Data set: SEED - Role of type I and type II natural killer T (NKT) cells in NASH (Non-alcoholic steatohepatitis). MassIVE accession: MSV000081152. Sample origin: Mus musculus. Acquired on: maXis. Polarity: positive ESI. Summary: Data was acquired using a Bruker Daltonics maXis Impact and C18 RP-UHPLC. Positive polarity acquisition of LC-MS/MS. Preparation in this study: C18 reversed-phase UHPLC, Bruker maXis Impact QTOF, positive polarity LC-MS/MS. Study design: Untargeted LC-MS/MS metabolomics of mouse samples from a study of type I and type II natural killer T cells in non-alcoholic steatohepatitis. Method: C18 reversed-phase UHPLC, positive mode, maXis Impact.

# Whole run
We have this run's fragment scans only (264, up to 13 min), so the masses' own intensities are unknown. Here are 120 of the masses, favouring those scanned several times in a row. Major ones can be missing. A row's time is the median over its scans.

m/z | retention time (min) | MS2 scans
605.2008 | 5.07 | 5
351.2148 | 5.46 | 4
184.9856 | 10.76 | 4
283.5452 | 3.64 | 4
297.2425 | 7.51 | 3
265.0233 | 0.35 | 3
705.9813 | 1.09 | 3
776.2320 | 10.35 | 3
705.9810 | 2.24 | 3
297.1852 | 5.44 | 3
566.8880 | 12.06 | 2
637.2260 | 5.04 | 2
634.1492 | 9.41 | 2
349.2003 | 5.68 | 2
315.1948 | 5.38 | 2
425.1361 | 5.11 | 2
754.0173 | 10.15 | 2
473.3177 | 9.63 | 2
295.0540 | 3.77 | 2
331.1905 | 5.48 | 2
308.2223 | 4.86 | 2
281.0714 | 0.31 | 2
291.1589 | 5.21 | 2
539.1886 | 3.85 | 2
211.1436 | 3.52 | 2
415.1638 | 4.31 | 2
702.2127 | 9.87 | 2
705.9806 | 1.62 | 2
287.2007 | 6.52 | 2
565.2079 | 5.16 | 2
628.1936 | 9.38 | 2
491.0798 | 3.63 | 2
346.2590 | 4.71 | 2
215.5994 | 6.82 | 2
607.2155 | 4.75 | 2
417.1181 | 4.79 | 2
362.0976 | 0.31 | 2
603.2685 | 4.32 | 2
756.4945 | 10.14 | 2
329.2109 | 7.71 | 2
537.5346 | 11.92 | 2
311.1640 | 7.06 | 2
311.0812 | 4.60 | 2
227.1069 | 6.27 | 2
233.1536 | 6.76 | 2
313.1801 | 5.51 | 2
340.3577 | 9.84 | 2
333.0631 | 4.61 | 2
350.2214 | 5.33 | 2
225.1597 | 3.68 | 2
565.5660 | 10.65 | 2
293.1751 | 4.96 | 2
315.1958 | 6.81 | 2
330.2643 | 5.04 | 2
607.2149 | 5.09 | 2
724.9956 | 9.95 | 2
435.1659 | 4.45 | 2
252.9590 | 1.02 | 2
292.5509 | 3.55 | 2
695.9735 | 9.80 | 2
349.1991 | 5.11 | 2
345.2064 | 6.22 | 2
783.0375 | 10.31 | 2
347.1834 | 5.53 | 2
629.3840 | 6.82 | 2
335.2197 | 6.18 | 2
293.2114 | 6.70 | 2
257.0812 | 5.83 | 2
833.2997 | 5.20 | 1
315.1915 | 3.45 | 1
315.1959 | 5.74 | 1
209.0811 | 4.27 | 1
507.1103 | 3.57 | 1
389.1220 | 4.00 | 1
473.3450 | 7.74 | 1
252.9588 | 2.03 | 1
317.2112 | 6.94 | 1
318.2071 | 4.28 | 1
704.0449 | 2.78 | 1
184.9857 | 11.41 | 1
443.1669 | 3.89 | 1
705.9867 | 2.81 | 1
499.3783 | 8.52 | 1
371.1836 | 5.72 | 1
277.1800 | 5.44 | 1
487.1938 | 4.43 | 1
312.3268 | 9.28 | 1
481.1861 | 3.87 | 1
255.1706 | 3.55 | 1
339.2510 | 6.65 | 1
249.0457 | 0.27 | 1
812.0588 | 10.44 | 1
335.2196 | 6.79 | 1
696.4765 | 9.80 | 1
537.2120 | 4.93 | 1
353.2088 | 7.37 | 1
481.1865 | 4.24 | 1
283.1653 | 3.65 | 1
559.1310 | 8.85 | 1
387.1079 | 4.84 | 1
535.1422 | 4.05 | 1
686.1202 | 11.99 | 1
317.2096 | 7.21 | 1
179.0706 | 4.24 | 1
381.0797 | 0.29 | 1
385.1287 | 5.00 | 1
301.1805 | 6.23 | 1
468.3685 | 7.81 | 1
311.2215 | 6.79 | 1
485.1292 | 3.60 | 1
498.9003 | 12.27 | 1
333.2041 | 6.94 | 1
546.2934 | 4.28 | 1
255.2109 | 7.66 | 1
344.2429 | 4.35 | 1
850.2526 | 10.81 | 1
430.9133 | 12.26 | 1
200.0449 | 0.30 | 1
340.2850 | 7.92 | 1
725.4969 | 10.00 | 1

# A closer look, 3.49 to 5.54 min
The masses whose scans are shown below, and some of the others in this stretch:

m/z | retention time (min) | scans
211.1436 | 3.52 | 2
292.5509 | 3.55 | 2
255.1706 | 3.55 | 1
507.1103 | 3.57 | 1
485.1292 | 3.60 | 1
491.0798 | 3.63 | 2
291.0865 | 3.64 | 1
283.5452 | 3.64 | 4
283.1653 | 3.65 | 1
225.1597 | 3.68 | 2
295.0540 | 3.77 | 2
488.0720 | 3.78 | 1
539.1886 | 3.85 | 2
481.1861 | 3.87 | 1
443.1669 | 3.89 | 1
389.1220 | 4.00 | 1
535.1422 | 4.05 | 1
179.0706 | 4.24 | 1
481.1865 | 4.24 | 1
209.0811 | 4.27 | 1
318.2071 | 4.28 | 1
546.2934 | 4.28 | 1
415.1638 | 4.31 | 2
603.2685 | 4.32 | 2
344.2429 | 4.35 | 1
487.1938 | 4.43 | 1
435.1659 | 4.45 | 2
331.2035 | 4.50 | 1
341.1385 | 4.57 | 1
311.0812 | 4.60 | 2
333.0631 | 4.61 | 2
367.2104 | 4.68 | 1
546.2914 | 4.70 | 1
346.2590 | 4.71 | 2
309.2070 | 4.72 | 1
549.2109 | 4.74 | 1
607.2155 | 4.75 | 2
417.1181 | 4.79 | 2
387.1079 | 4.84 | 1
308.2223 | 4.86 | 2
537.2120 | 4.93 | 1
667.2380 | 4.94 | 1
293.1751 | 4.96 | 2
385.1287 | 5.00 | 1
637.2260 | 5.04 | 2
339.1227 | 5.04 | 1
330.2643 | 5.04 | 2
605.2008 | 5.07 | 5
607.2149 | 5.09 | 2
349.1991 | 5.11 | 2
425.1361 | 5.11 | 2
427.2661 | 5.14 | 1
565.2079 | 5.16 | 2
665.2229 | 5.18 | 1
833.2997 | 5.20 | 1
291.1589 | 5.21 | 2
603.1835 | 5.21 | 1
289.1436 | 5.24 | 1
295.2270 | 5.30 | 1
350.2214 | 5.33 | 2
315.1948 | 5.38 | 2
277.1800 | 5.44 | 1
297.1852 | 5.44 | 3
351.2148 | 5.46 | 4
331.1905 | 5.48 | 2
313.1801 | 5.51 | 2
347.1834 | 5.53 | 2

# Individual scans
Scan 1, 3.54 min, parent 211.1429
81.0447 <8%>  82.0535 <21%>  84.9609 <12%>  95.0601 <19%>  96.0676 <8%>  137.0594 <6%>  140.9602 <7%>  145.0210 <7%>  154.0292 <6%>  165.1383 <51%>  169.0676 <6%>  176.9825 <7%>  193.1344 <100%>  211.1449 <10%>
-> Ion C11H19N2O2+, likely [M+H]+ of C11H18N2O2; structure open. Class: Fatty Acyls.
Candidates for C11H18N2O2 [M+H]+, with the chance of each: 8-(1H-imidazol-5-yl)octanoic acid, O=C(O)CCCCCCCc1cnc[nH]1: 44% | not listed: 56%
Peak formulas, by exact mass: 81.0447: C4H5N2+ | 95.0601: C5H7N2+ | 137.0594: C8H9O2+ (loss of C3H10N2) | 165.1383: C10H17N2+ (loss of CH2O2) | 193.1344: C11H17N2O+ (loss of H2O) | 211.1449: precursor

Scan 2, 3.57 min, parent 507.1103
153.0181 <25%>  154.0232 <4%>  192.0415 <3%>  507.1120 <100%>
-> [M+Na]+ of C21H24O13; a weak lead is COc1cc(O)cc(OC)c1OC1OC(COC(=O)c2cc(O)c(O)c(O)c2)C(O)C(O)C1O or something close to it. Class: Organooxygen compounds. Another ion of the same compound would help confirm this.
Peak formulas, by exact mass: 153.0181: C7H5O4+ | 192.0415: C10H8O4+• | 507.1120: precursor

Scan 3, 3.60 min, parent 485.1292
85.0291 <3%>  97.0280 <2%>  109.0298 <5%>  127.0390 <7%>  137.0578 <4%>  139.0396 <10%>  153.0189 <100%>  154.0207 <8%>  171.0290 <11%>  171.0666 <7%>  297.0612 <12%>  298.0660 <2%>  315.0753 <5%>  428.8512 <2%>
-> Comes out with scan 2, and together they fit one molecule, C21H24O13, as [M+Na]+ there and [M+H]+ here. [M+H]+ of C21H24O13; a weak lead is COc1cc(O)cc(OC)c1OC1OC(COC(=O)c2cc(O)c(O)c(O)c2)C(O)C(O)C1O or something close to it. Class: Organooxygen compounds.
Peak formulas, by exact mass: 127.0390: C6H7O3+ | 139.0396: C7H7O3+ | 153.0189: C7H5O4+ | 171.0290: C7H7O5+ | 171.0666: C8H11O4+ | 297.0612: C13H13O8+

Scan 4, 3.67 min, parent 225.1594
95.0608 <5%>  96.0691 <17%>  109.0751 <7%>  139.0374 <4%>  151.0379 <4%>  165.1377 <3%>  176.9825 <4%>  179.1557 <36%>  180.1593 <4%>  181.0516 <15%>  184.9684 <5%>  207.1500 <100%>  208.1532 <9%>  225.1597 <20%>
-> Ion C12H21N2O2+, likely [M+H]+ of C12H20N2O2; structure open. Class: Fatty Acyls.
Candidates for C12H20N2O2 [M+H]+, with the chance of each: 8-(1-methylimidazol-2-yl)octanoic acid, Cn1ccnc1CCCCCCCC(=O)O: 50% | not listed: 50%
Peak formulas, by exact mass: 95.0608: C5H7N2+ | 109.0751: C6H9N2+ | 179.1557: C11H19N2+ (loss of CH2O2) | 207.1500: C12H19N2O+ (loss of H2O) | 225.1597: precursor

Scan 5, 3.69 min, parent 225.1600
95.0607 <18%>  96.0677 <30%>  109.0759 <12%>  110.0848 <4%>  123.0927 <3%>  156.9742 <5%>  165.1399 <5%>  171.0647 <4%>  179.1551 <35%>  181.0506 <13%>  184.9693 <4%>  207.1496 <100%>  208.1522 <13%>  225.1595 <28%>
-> Ion C12H21N2O2+, likely [M+H]+ of C12H20N2O2; structure open. Class: Fatty Acyls.
Candidates for C12H20N2O2 [M+H]+, with the chance of each: 8-(1-methylimidazol-2-yl)octanoic acid, Cn1ccnc1CCCCCCCC(=O)O: 50% | not listed: 50%
Peak formulas, by exact mass: 95.0607: C5H7N2+ | 109.0759: C6H9N2+ | 165.1399: C10H17N2+ (loss of C2H4O2) | 179.1551: C11H19N2+ (loss of CH2O2) | 207.1496: C12H19N2O+ (loss of H2O) | 225.1595: precursor

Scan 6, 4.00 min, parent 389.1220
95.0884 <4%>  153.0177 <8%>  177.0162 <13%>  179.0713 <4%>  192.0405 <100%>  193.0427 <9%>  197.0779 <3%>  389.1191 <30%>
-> Ion C18H22NaO8+, likely [M+Na]+ of C18H22O8; structure open.
Candidates for C18H22O8 [M+Na]+, with the chance of each: COc1cc(C(O)C(CO)Oc2c(OC)cc(O)cc2OC)ccc1O: 15% | COc1cc(C(O)COc2c(OC)cc(O)cc2OC)cc(OC)c1O (in silico): 3% | not listed: 82%
Peak formulas, by exact mass: 153.0177: C7H5O4+ | 177.0162: C7H6NaO4+ | 192.0405: C8H9NaO4+• | 389.1191: precursor

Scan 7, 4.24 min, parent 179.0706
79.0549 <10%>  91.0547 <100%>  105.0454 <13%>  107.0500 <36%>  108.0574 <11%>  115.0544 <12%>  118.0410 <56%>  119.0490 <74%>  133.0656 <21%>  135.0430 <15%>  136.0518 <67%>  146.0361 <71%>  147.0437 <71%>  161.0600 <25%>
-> Ion C10H11O3+, likely [M+H]+ of C10H10O3; structure open.
Candidates for C10H10O3 [M+H]+, with the chance of each: Coniferyl aldehyde, COc1cc(C=CC=O)ccc1O: 12% | 3-(3-hydroxy-4-methoxyphenyl)prop-2-enal, COc1ccc(C=CC=O)cc1O: 5% | not listed: 83%
Peak formulas, by exact mass: 79.0549: C6H7+ | 91.0547: C7H7+ (loss of C3H4O3) | 107.0500: C7H7O+ (loss of C3H4O2) | 108.0574: C7H8O+• | 115.0544: C9H7+ (loss of CH2O2 + H2O) | 118.0410: C8H6O+• | 119.0490: C8H7O+ (loss of C2H4O2) | 133.0656: C9H9O+ (loss of CH2O2) | 136.0518: C8H8O2+• | 146.0361: C9H6O2+• | 147.0437: C9H7O2+ (loss of CH4O) | 161.0600: C10H9O2+ (loss of H2O)

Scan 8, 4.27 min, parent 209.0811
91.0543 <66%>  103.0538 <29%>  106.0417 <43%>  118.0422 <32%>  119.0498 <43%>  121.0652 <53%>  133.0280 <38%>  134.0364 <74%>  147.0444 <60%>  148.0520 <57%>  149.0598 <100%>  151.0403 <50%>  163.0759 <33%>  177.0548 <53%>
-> Composition C11H13O4+; not identified further.
Candidates for C11H12O4 [M+H]+, with the chance of each: Sinapaldehyde, COc1cc(C=CC=O)cc(OC)c1O: 15% | not listed: 85%
Peak formulas, by exact mass: 91.0543: C7H7+ | 103.0538: C8H7+ | 106.0417: C7H6O+• | 118.0422: C8H6O+• | 119.0498: C8H7O+ (loss of C3H6O3) | 121.0652: C8H9O+ (loss of C3H4O3) | 133.0280: C8H5O2+ (loss of C3H8O2) | 134.0364: C8H6O2+• | 147.0444: C9H7O2+ (loss of C2H6O2) | 148.0520: C9H8O2+• | 149.0598: C9H9O2+ (loss of C2H4O2) | 151.0403: C8H7O3+ (loss of C3H6O) | 163.0759: C10H11O2+ (loss of CH2O2) | 177.0548: C10H9O3+ (loss of CH4O)

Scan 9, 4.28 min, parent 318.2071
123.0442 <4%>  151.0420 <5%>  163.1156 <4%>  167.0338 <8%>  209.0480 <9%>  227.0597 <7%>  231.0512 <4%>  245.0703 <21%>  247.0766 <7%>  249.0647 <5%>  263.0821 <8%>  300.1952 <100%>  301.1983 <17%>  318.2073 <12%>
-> Composition C19H28NO3+; not identified further.
Peak formulas, by exact mass: 123.0442: C7H7O2+ | 300.1952: C19H26NO2+ (loss of H2O) | 318.2073: precursor

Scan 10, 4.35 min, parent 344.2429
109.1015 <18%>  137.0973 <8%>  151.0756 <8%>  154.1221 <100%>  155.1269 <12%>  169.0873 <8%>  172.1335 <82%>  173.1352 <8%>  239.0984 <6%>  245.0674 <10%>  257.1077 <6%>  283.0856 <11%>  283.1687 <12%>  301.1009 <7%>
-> Composition C18H34NO5+; not identified further.
Peak formulas, by exact mass: 109.1015: C8H13+ | 137.0973: C9H13O+ | 151.0756: C9H11O2+ | 154.1221: C9H16NO+ | 169.0873: C9H13O3+ | 172.1335: C9H18NO2+

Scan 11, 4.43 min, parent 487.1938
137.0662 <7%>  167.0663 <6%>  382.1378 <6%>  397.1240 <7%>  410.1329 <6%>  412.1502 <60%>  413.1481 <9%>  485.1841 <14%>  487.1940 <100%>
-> Ion C24H32NaO9+, likely [M+Na]+ of C24H32O9; structure open.
Candidates for C24H32O9 [M+Na]+, with the chance of each: COc1cc(C2Oc3c(OC)cc(CCCO)cc3C2CO)cc(OC)c1OC(CO)CO: 49% | COc1cc(CC=Cc2cc(OC)c(OCC(O)CO)c(OC)c2)ccc1OCC(O)CO: 6% | COc1cc(C2Oc3c(OC)cc(CCCO)cc3C2CO)cc(CO)c1OC(CO)CO: 4% | not listed: 41%
Peak formulas, by exact mass: 397.1240: C20H22NaO7+ (loss of C4H10O2) | 487.1940: precursor

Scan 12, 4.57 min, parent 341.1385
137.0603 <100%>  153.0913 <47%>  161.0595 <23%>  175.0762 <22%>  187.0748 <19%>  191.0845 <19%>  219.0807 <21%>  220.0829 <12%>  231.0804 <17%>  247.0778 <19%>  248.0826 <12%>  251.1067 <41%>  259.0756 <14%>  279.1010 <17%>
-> Composition C20H21O5+; not identified further.
Candidates for C20H22O6 [M+H-H2O]+, with the chance of each: Dehydrodiconiferyl alcohol, COc1cc(C2Oc3c(OC)cc(C=CCO)cc3C2CO)ccc1O: 9% | COc1cc(C2Oc3cc(C=CCO)cc(OC)c3C2CO)ccc1O: 3% | not listed: 88%
Peak formulas, by exact mass: 137.0603: C8H9O2+ | 153.0913: C9H13O2+ | 161.0595: C10H9O2+ | 175.0762: C11H11O2+ | 187.0748: C12H11O2+ | 219.0807: C16H11O+ | 231.0804: C17H11O+ | 248.0826: C17H12O2+• | 251.1067: C17H15O2+ (loss of C3H6O3) | 259.0756: C18H11O2+ | 279.1010: C18H15O3+ (loss of C2H6O2)

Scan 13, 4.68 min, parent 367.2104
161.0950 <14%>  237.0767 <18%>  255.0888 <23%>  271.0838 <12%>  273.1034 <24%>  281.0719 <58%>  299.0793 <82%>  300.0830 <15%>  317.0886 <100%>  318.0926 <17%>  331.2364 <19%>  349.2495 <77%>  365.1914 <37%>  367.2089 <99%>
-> Tentative composition C18H32NaO6+. This spectrum alone may not be enough to confirm it. Some main peaks are unassigned, so the spectrum may be mixed.

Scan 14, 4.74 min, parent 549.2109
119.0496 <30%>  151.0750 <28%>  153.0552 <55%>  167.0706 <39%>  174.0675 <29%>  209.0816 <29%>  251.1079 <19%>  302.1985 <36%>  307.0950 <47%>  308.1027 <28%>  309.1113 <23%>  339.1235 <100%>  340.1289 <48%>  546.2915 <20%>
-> Tentative composition C31H33O9+.
Peak formulas, by exact mass: 119.0496: C8H7O+ | 151.0750: C9H11O2+ | 153.0552: C8H9O3+ | 167.0706: C9H11O3+ | 174.0675: C11H10O2+• | 209.0816: C11H13O4+ | 251.1079: C17H15O2+ | 307.0950: C19H15O4+ | 309.1113: C19H17O4+ | 339.1235: C20H19O5+

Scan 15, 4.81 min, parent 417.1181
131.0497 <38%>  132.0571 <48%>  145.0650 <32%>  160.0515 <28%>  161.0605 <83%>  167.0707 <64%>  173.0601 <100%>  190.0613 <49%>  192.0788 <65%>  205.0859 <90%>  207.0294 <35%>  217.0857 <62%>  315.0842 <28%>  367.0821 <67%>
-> [M+H]+ of C21H20O9; a weak lead is Cleomiscosin C, COc1cc(C2Oc3c(OC)cc4ccc(=O)oc4c3OC2CO)cc(OC)c1O or something close to it.
Candidates for C21H20O9 [M+H]+, with the chance of each: Cleomiscosin C, COc1cc(C2Oc3c(OC)cc4ccc(=O)oc4c3OC2CO)cc(OC)c1O: 21% | Clemiscosin D, COc1cc(C2Oc3c(c(OC)cc4ccc(=O)oc34)OC2CO)cc(OC)c1O: 8% | Aleuritin, COc1cc(C2Oc3c(OC)cc4oc(=O)ccc4c3OC2CO)cc(OC)c1O: 7% | not listed: 64%
Peak formulas, by exact mass: 131.0497: C9H7O+ | 132.0571: C9H8O+• | 145.0650: C10H9O+ | 160.0515: C10H8O2+• | 161.0605: C10H9O2+ | 167.0707: C9H11O3+ | 173.0601: C11H9O2+ | 192.0788: C11H12O3+• | 205.0859: C12H13O3+ | 207.0294: C10H7O5+ | 217.0857: C13H13O3+ | 367.0821: C20H15O7+

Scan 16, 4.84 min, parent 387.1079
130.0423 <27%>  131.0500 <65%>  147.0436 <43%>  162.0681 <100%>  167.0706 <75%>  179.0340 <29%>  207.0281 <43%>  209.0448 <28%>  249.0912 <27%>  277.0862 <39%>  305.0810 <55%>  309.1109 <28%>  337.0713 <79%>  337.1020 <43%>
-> [M+H]+ of C20H18O8; a weak lead is Cleomiscosin B, COc1cc(C2Oc3c(c(OC)cc4ccc(=O)oc34)OC2CO)ccc1O or something close to it. Class: Coumarinolignans.
Candidates for C20H18O8 [M+H]+, with the chance of each: Cleomiscosin B, COc1cc(C2Oc3c(c(OC)cc4ccc(=O)oc34)OC2CO)ccc1O: 15% | Cleomiscosin A, COc1cc(C2Oc3c(OC)cc4ccc(=O)oc4c3OC2CO)ccc1O: 10% | not listed: 75%
Peak formulas, by exact mass: 130.0423: C9H6O+• | 131.0500: C9H7O+ | 147.0436: C9H7O2+ | 162.0681: C10H10O2+• | 167.0706: C9H11O3+ | 179.0340: C9H7O4+ | 207.0281: C10H7O5+ | 209.0448: C10H9O5+ | 249.0912: C17H13O2+ | 277.0862: C18H13O3+ | 305.0810: C19H13O4+ | 309.1109: C19H17O4+ (loss of CH2O4) | 337.0713: C19H13O6+

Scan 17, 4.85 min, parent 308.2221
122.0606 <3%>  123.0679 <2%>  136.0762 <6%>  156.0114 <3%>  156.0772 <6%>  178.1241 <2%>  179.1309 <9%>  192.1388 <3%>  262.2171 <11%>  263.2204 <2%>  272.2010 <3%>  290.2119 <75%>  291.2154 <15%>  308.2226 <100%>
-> Ion C18H30NO3+, likely [M+H]+ of C18H29NO3; structure open. Class: Pyridines and derivatives.
Peak formulas, by exact mass: 122.0606: C7H8NO+ | 136.0762: C8H10NO+ | 179.1309: C11H17NO+• | 192.1388: C12H18NO+ | 262.2171: C17H28NO+ (loss of CH2O2) | 290.2119: C18H28NO2+ (loss of H2O) | 308.2226: precursor

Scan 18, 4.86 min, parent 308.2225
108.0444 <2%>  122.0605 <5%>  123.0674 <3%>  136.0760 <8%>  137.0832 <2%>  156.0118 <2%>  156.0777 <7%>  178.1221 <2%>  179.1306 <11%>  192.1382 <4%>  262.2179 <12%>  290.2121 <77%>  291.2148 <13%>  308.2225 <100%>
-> Ion C18H30NO3+, likely [M+H]+ of C18H29NO3; structure open. Class: Pyridines and derivatives.
Peak formulas, by exact mass: 122.0605: C7H8NO+ | 136.0760: C8H10NO+ | 179.1306: C11H17NO+• | 192.1382: C12H18NO+ | 262.2179: C17H28NO+ (loss of CH2O2) | 290.2121: C18H28NO2+ (loss of H2O) | 308.2225: precursor

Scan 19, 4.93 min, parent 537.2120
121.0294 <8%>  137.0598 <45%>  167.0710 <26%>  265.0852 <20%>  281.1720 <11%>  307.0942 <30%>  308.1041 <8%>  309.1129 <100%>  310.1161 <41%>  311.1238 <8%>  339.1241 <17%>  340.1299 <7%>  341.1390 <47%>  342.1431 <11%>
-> Tentative composition C30H33O9+.
Peak formulas, by exact mass: 121.0294: C7H5O2+ | 137.0598: C8H9O2+ | 167.0710: C9H11O3+ | 265.0852: C17H13O3+ | 309.1129: C19H17O4+ | 339.1241: C20H19O5+ | 341.1390: C20H21O5+

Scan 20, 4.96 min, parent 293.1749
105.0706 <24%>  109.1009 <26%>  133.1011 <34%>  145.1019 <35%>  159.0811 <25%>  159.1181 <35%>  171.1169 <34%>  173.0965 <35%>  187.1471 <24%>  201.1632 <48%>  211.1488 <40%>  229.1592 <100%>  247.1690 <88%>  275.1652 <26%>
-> Ion C17H25O4+, likely [M+H]+ of C17H24O4; structure open.
Candidates for C17H24O4 [M+H]+, with the chance of each: Aquilarabietic acid K, CC1(C(=O)O)CCCC2(C)C3CCC(=O)CC3C(=O)CC12: 37% | CC1(C(=O)O)CCCC2(C)C3CCC(=O)C(O)=C3CCC12: 6% | CC1(C(=O)O)CCCC2(C)C1CCC13OC1C(=O)CCC23: 4% | not listed: 53%
Peak formulas, by exact mass: 105.0706: C8H9+ | 109.1009: C8H13+ | 133.1011: C10H13+ | 145.1019: C11H13+ | 159.0811: C11H11O+ | 159.1181: C12H15+ | 171.1169: C13H15+ | 173.0965: C12H13O+ | 201.1632: C15H21+ (loss of C2H4O4) | 211.1488: C16H19+ | 229.1592: C16H21O+ (loss of CH2O2 + H2O) | 247.1690: C16H23O2+ (loss of CH2O2) | 275.1652: C17H23O3+ (loss of H2O)

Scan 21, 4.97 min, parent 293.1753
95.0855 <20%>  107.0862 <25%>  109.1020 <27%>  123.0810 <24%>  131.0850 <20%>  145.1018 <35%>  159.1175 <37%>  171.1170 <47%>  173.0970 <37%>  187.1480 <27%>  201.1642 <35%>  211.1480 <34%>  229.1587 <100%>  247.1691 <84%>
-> Ion C17H25O4+, likely [M+H]+ of C17H24O4; structure open.
Candidates for C17H24O4 [M+H]+, with the chance of each: Aquilarabietic acid K, CC1(C(=O)O)CCCC2(C)C3CCC(=O)CC3C(=O)CC12: 37% | CC1(C(=O)O)CCCC2(C)C3CCC(=O)C(O)=C3CCC12: 6% | CC1(C(=O)O)CCCC2(C)C1CCC13OC1C(=O)CCC23: 4% | not listed: 53%
Peak formulas, by exact mass: 95.0855: C7H11+ | 107.0862: C8H11+ | 109.1020: C8H13+ | 123.0810: C8H11O+ | 131.0850: C10H11+ | 145.1018: C11H13+ | 159.1175: C12H15+ | 171.1170: C13H15+ | 173.0970: C12H13O+ | 187.1480: C14H19+ | 201.1642: C15H21+ (loss of C2H4O4) | 211.1480: C16H19+ | 229.1587: C16H21O+ (loss of CH2O2 + H2O) | 247.1691: C16H23O2+ (loss of CH2O2)

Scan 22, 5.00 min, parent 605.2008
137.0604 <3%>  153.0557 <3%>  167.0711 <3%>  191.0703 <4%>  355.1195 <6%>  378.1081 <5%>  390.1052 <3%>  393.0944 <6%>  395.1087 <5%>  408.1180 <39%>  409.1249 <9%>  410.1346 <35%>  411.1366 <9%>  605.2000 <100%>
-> Ion C31H34NaO11+, likely [M+Na]+ of C31H34O11; structure open. This scan alone may not settle the call.
Candidates for C31H34O11 [M+Na]+, with the chance of each: buddlenol A, COc1cc(C(O)C(CO)Oc2c(OC)cc(C3Oc4c(OC)cc(C=CC=O)cc4C3CO)cc2OC)ccc1O: 36% | not listed: 64%
Peak formulas, by exact mass: 137.0604: C8H9O2+ | 153.0557: C8H9O3+ | 167.0711: C9H11O3+ | 191.0703: C11H11O3+ | 393.0944: C20H18NaO7+ | 395.1087: C20H20NaO7+ | 408.1180: C21H21NaO7+• | 409.1249: C21H22NaO7+ | 605.2000: precursor

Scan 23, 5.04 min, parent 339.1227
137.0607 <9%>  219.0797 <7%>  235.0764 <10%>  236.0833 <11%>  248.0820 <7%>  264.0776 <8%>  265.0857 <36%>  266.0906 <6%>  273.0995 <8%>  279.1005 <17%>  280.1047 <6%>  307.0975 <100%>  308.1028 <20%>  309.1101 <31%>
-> Composition C20H19O5+; not identified further.
Peak formulas, by exact mass: 137.0607: C8H9O2+ | 219.0797: C16H11O+ | 235.0764: C16H11O2+ | 236.0833: C16H12O2+• | 265.0857: C17H13O3+ (loss of C3H6O2) | 279.1005: C18H15O3+ (loss of C2H4O2) | 307.0975: C19H15O4+ (loss of CH4O)

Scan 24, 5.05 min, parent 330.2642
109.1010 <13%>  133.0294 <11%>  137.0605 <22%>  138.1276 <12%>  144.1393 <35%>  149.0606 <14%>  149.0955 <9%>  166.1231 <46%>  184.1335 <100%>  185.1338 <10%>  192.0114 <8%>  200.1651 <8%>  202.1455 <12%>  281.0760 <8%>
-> Composition C18H36NO4+; not identified further.
Peak formulas, by exact mass: 109.1010: C8H13+ | 137.0605: C8H9O2+ | 138.1276: C9H16N+ | 144.1393: C8H18NO+ | 149.0606: C9H9O2+ | 149.0955: C10H13O+ | 166.1231: C10H16NO+ | 184.1335: C10H18NO2+ | 200.1651: C11H22NO2+ | 202.1455: C10H20NO3+

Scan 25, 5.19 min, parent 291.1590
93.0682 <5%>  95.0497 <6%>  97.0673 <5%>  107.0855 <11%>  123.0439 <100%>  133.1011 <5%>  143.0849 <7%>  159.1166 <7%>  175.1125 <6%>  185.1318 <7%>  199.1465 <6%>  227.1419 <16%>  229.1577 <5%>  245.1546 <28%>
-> Ion C17H23O4+, likely [M+H]+ of C17H22O4; structure open.
Candidates for C17H22O4 [M+H]+, with the chance of each: CC1(C(=O)O)CCCC2(C)C3CCC(=O)C=C3C(=O)CC12: 11% | not listed: 89%
Peak formulas, by exact mass: 95.0497: C6H7O+ | 107.0855: C8H11+ | 123.0439: C7H7O2+ | 133.1011: C10H13+ | 143.0849: C11H11+ | 159.1166: C12H15+ | 175.1125: C12H15O+ | 185.1318: C14H17+ | 229.1577: C16H21O+ (loss of CH2O3) | 245.1546: C16H21O2+ (loss of CH2O2)

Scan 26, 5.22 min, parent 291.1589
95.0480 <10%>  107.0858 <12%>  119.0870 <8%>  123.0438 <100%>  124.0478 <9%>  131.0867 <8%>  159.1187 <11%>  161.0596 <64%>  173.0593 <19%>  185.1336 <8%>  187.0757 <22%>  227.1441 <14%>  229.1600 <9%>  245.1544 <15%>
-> Composition C17H23O4+; not identified further.
Peak formulas, by exact mass: 107.0858: C8H11+ | 123.0438: C7H7O2+ | 131.0867: C10H11+ | 161.0596: C10H9O2+ | 173.0593: C11H9O2+ | 185.1336: C14H17+ | 187.0757: C12H11O2+ | 227.1441: C16H19O+ (loss of CH2O2 + H2O) | 229.1600: C16H21O+ (loss of CH2O3) | 245.1544: C16H21O2+ (loss of CH2O2)

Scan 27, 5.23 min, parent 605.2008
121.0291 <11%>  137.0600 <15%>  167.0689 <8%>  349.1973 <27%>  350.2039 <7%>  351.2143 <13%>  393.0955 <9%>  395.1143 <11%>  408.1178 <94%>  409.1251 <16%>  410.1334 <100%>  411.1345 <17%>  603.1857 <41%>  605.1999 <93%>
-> Ion C31H34NaO11+, likely [M+Na]+ of C31H34O11; structure open.
Candidates for C31H34O11 [M+Na]+, with the chance of each: buddlenol A, COc1cc(C(O)C(CO)Oc2c(OC)cc(C3Oc4c(OC)cc(C=CC=O)cc4C3CO)cc2OC)ccc1O: 44% | not listed: 56%
Peak formulas, by exact mass: 121.0291: C7H5O2+ | 137.0600: C8H9O2+ | 167.0689: C7H12NaO3+ | 395.1143: C22H19O7+ | 408.1178: C21H21NaO7+• | 409.1251: C21H22NaO7+ | 410.1334: C21H23NaO7+• | 605.1999: precursor

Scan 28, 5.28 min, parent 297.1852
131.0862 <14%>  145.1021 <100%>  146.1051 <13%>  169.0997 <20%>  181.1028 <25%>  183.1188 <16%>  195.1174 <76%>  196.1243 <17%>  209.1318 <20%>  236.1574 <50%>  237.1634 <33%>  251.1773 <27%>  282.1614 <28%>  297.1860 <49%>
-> Composition C20H25O2+; not identified further.
Peak formulas, by exact mass: 131.0862: C10H11+ | 145.1021: C11H13+ | 181.1028: C14H13+ | 195.1174: C15H15+ | 196.1243: C15H16+• | 209.1318: C16H17+ (loss of C4H8O2) | 236.1574: C18H20+• | 237.1634: C18H21+ (loss of C2H4O2) | 282.1614: C19H22O2+• | 297.1860: precursor

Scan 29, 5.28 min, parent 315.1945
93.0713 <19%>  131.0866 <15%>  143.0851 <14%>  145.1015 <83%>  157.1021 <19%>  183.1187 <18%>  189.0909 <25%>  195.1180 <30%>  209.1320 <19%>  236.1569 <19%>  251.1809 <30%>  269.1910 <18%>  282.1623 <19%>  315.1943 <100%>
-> Composition C20H27O3+; not identified further. Class: Prenol lipids.
Peak formulas, by exact mass: 131.0866: C10H11+ | 143.0851: C11H11+ | 145.1015: C11H13+ | 157.1021: C12H13+ | 189.0909: C12H13O2+ | 195.1180: C15H15+ | 209.1320: C16H17+ | 236.1569: C18H20+• | 251.1809: C19H23+ (loss of CH2O2 + H2O) | 269.1910: C19H25O+ (loss of CH2O2) | 282.1623: C19H22O2+• | 315.1943: precursor

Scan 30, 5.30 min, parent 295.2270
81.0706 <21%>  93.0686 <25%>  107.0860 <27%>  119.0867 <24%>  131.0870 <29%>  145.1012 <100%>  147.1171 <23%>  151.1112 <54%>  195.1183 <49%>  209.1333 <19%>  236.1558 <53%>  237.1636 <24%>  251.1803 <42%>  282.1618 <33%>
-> Composition C18H31O3+; not identified further.
Peak formulas, by exact mass: 81.0706: C6H9+ | 107.0860: C8H11+ | 119.0867: C9H11+ | 145.1012: C11H13+ | 147.1171: C11H15+ | 151.1112: C10H15O+

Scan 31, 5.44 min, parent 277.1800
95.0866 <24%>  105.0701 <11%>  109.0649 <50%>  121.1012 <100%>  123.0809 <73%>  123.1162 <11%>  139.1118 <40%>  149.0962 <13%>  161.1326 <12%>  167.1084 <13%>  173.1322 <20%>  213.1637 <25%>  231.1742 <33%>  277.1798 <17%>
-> Tentatively 13-Keto-8(14)-Podocarpen-18-oic acid, CC1(C(=O)O)CCCC2(C)C3CCC(=O)C=C3CCC12 (C17H24O3, [M+H]+).
Candidates for C17H24O3 [M+H]+, with the chance of each: 13-Keto-8(14)-Podocarpen-18-oic acid, CC1(C(=O)O)CCCC2(C)C3CCC(=O)C=C3CCC12: 60% | CC1(C(=O)O)CCC2C(CCC3=CC(=O)CCC32C)C1: 4% | CC(C)=C1CC(C)(C(=O)O)C23CCCC12CC(=O)CC3: 3% | not listed: 33%
Peak formulas, by exact mass: 95.0866: C7H11+ | 105.0701: C8H9+ | 109.0649: C7H9O+ | 121.1012: C9H13+ | 123.0809: C8H11O+ | 123.1162: C9H15+ | 139.1118: C9H15O+ | 149.0962: C10H13O+ | 161.1326: C12H17+ | 173.1322: C13H17+ | 213.1637: C16H21+ (loss of CH2O2 + H2O) | 231.1742: C16H23O+ (loss of CH2O2) | 277.1798: precursor

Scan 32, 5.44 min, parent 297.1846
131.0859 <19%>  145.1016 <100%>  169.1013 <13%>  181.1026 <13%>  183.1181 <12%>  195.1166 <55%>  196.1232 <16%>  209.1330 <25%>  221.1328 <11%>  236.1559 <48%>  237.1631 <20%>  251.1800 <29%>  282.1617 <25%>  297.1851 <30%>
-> Composition C20H25O2+; not identified further. Class: Prenol lipids.
Peak formulas, by exact mass: 131.0859: C10H11+ | 145.1016: C11H13+ | 169.1013: C13H13+ | 181.1026: C14H13+ | 183.1181: C14H15+ | 195.1166: C15H15+ | 209.1330: C16H17+ (loss of C4H8O2) | 221.1328: C17H17+ (loss of C3H8O2) | 236.1559: C18H20+• | 237.1631: C18H21+ (loss of C2H4O2) | 251.1800: C19H23+ (loss of CH2O2) | 282.1617: C19H22O2+• | 297.1851: precursor

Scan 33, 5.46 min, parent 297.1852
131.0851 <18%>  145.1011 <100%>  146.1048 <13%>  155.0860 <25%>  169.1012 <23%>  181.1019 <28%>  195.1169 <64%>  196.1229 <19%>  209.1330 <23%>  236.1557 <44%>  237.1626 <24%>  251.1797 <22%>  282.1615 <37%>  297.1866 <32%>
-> Composition C20H25O2+; not identified further. Class: Prenol lipids.
Peak formulas, by exact mass: 131.0851: C10H11+ | 145.1011: C11H13+ | 155.0860: C12H11+ | 169.1012: C13H13+ | 181.1019: C14H13+ | 195.1169: C15H15+ | 209.1330: C16H17+ (loss of C4H8O2) | 236.1557: C18H20+• | 251.1797: C19H23+ (loss of CH2O2) | 282.1615: C19H22O2+• | 297.1866: precursor

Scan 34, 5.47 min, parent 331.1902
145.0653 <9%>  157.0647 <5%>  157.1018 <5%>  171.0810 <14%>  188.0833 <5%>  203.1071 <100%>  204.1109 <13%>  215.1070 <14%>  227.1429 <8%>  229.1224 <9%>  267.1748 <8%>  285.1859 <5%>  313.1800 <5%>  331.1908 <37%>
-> Composition C20H27O4+; not identified further. Class: Prenol lipids.
Peak formulas, by exact mass: 145.0653: C10H9O+ | 157.0647: C11H9O+ | 157.1018: C12H13+ | 171.0810: C12H11O+ | 203.1071: C13H15O2+ | 215.1070: C14H15O2+ | 227.1429: C16H19O+ | 229.1224: C15H17O2+ | 267.1748: C19H23O+ (loss of CH2O2 + H2O) | 285.1859: C19H25O2+ (loss of CH2O2) | 313.1800: C20H25O3+ (loss of H2O) | 331.1908: precursor

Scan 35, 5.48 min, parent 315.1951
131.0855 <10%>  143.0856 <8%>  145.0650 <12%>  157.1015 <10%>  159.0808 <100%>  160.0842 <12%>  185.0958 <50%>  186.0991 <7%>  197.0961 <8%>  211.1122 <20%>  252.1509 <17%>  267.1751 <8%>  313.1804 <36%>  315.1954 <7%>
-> Composition C20H27O3+; not identified further.
Peak formulas, by exact mass: 131.0855: C10H11+ | 143.0856: C11H11+ | 145.0650: C10H9O+ | 157.1015: C12H13+ | 159.0808: C11H11O+ | 185.0958: C13H13O+ | 197.0961: C14H13O+ | 211.1122: C15H15O+ | 252.1509: C18H20O+• | 267.1751: C19H23O+ (loss of CH4O2) | 315.1954: precursor

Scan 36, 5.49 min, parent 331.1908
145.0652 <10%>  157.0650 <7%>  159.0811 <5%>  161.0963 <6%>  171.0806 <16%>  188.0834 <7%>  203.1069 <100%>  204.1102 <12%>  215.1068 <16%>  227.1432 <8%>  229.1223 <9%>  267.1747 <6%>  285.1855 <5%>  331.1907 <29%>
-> Composition C20H27O4+; not identified further.
Peak formulas, by exact mass: 145.0652: C10H9O+ | 157.0650: C11H9O+ | 159.0811: C11H11O+ | 161.0963: C11H13O+ | 171.0806: C12H11O+ | 203.1069: C13H15O2+ | 215.1068: C14H15O2+ | 227.1432: C16H19O+ | 229.1223: C15H17O2+ | 267.1747: C19H23O+ (loss of CH2O2 + H2O) | 285.1855: C19H25O2+ (loss of CH2O2) | 331.1907: precursor

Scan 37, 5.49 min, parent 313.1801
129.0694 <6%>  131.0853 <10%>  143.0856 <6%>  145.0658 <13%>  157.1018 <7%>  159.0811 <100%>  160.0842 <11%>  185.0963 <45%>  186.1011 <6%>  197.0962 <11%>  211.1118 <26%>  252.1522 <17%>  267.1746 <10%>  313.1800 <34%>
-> Composition C20H25O3+; not identified further. Class: Prenol lipids.
Peak formulas, by exact mass: 129.0694: C10H9+ | 131.0853: C10H11+ | 143.0856: C11H11+ | 145.0658: C10H9O+ | 157.1018: C12H13+ | 159.0811: C11H11O+ | 185.0963: C13H13O+ | 197.0962: C14H13O+ | 211.1118: C15H15O+ | 252.1522: C18H20O+• | 267.1746: C19H23O+ (loss of CH2O2) | 313.1800: precursor

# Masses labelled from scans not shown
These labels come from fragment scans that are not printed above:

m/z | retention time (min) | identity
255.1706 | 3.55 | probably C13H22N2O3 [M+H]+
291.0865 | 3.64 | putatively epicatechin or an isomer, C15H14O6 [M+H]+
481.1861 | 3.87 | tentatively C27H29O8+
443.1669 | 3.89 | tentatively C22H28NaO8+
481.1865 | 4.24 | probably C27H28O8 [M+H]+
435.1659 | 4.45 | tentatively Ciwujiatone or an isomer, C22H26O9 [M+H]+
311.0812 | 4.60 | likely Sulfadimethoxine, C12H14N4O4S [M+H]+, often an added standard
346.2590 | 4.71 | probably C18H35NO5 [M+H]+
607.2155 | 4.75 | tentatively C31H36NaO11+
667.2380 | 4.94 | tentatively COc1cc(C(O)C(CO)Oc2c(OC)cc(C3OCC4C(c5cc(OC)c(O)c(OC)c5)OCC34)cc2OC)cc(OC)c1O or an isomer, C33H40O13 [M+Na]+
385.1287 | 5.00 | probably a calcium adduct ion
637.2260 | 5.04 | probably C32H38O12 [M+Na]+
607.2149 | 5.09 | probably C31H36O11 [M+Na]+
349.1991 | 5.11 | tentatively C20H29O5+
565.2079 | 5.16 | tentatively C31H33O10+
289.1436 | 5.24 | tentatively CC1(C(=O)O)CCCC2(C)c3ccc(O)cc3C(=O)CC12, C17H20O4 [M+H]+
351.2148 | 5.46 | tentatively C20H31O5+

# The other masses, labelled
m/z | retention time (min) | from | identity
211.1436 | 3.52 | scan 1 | probably C11H18N2O2 [M+H]+
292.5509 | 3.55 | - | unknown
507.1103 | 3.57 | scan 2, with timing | probably [M+Na]+ of the molecule that gives 485.1292 (C21H24O13)
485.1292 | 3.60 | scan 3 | tentatively COc1cc(O)cc(OC)c1OC1OC(COC(=O)c2cc(O)c(O)c(O)c2)C(O)C(O)C1O or an isomer, C21H24O13 [M+H]+
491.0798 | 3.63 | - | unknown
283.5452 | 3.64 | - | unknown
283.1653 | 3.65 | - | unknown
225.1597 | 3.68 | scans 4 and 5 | probably C12H20N2O2 [M+H]+
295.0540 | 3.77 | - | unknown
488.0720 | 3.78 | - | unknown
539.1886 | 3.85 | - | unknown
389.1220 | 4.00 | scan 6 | probably C18H22O8 [M+Na]+
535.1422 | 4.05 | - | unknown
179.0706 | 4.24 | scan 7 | probably C10H10O3 [M+H]+
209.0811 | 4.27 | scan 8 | C11H13O4+
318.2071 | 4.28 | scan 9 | C19H28NO3+
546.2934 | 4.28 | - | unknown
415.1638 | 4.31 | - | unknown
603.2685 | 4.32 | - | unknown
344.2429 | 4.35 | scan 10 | C18H34NO5+
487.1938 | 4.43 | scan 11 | probably C24H32O9 [M+Na]+
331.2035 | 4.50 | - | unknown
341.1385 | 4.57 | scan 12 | C20H21O5+
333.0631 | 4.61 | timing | probably [M+Na]+ of the molecule that gives 311.0812 (likely Sulfadimethoxine), often an added standard
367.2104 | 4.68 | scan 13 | tentatively C18H32NaO6+ (the spectrum may be mixed)
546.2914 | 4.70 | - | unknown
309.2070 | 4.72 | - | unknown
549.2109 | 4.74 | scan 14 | tentatively C31H33O9+
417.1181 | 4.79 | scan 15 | tentatively Cleomiscosin C or an isomer, C21H20O9 [M+H]+
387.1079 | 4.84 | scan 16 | tentatively Cleomiscosin B or an isomer, C20H18O8 [M+H]+
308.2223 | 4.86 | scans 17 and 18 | probably C18H29NO3 [M+H]+
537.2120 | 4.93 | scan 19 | tentatively C30H33O9+
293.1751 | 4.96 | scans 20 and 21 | probably C17H24O4 [M+H]+
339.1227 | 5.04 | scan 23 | C20H19O5+
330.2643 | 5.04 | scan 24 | C18H36NO4+
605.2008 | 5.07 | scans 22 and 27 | probably C31H34O11 [M+Na]+
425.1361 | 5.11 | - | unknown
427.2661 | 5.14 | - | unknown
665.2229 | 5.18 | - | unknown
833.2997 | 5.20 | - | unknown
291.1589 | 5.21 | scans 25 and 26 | probably C17H22O4 [M+H]+
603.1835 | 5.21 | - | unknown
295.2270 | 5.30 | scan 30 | C18H31O3+
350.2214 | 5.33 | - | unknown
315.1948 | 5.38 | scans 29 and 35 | C20H27O3+
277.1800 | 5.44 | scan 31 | tentatively 13-Keto-8(14)-Podocarpen-18-oic acid, C17H24O3 [M+H]+
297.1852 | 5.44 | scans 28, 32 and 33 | C20H25O2+
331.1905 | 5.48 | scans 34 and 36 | C20H27O4+
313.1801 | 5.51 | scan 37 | C20H25O3+
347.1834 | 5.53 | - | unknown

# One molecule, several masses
- At 3.60 min, 2 masses probably come from one molecule, tentatively COc1cc(O)cc(OC)c1OC1OC(COC(=O)c2cc(O)c(O)c(O)c2)C(O)C(O)C1O or an isomer (C21H24O13): 485.1292 [M+H]+ and 507.1103 [M+Na]+.
- At 4.60 min, 2 masses probably come from one molecule, likely Sulfadimethoxine (C12H14N4O4S), often an added standard: 311.0812 [M+H]+ and 333.0631 [M+Na]+.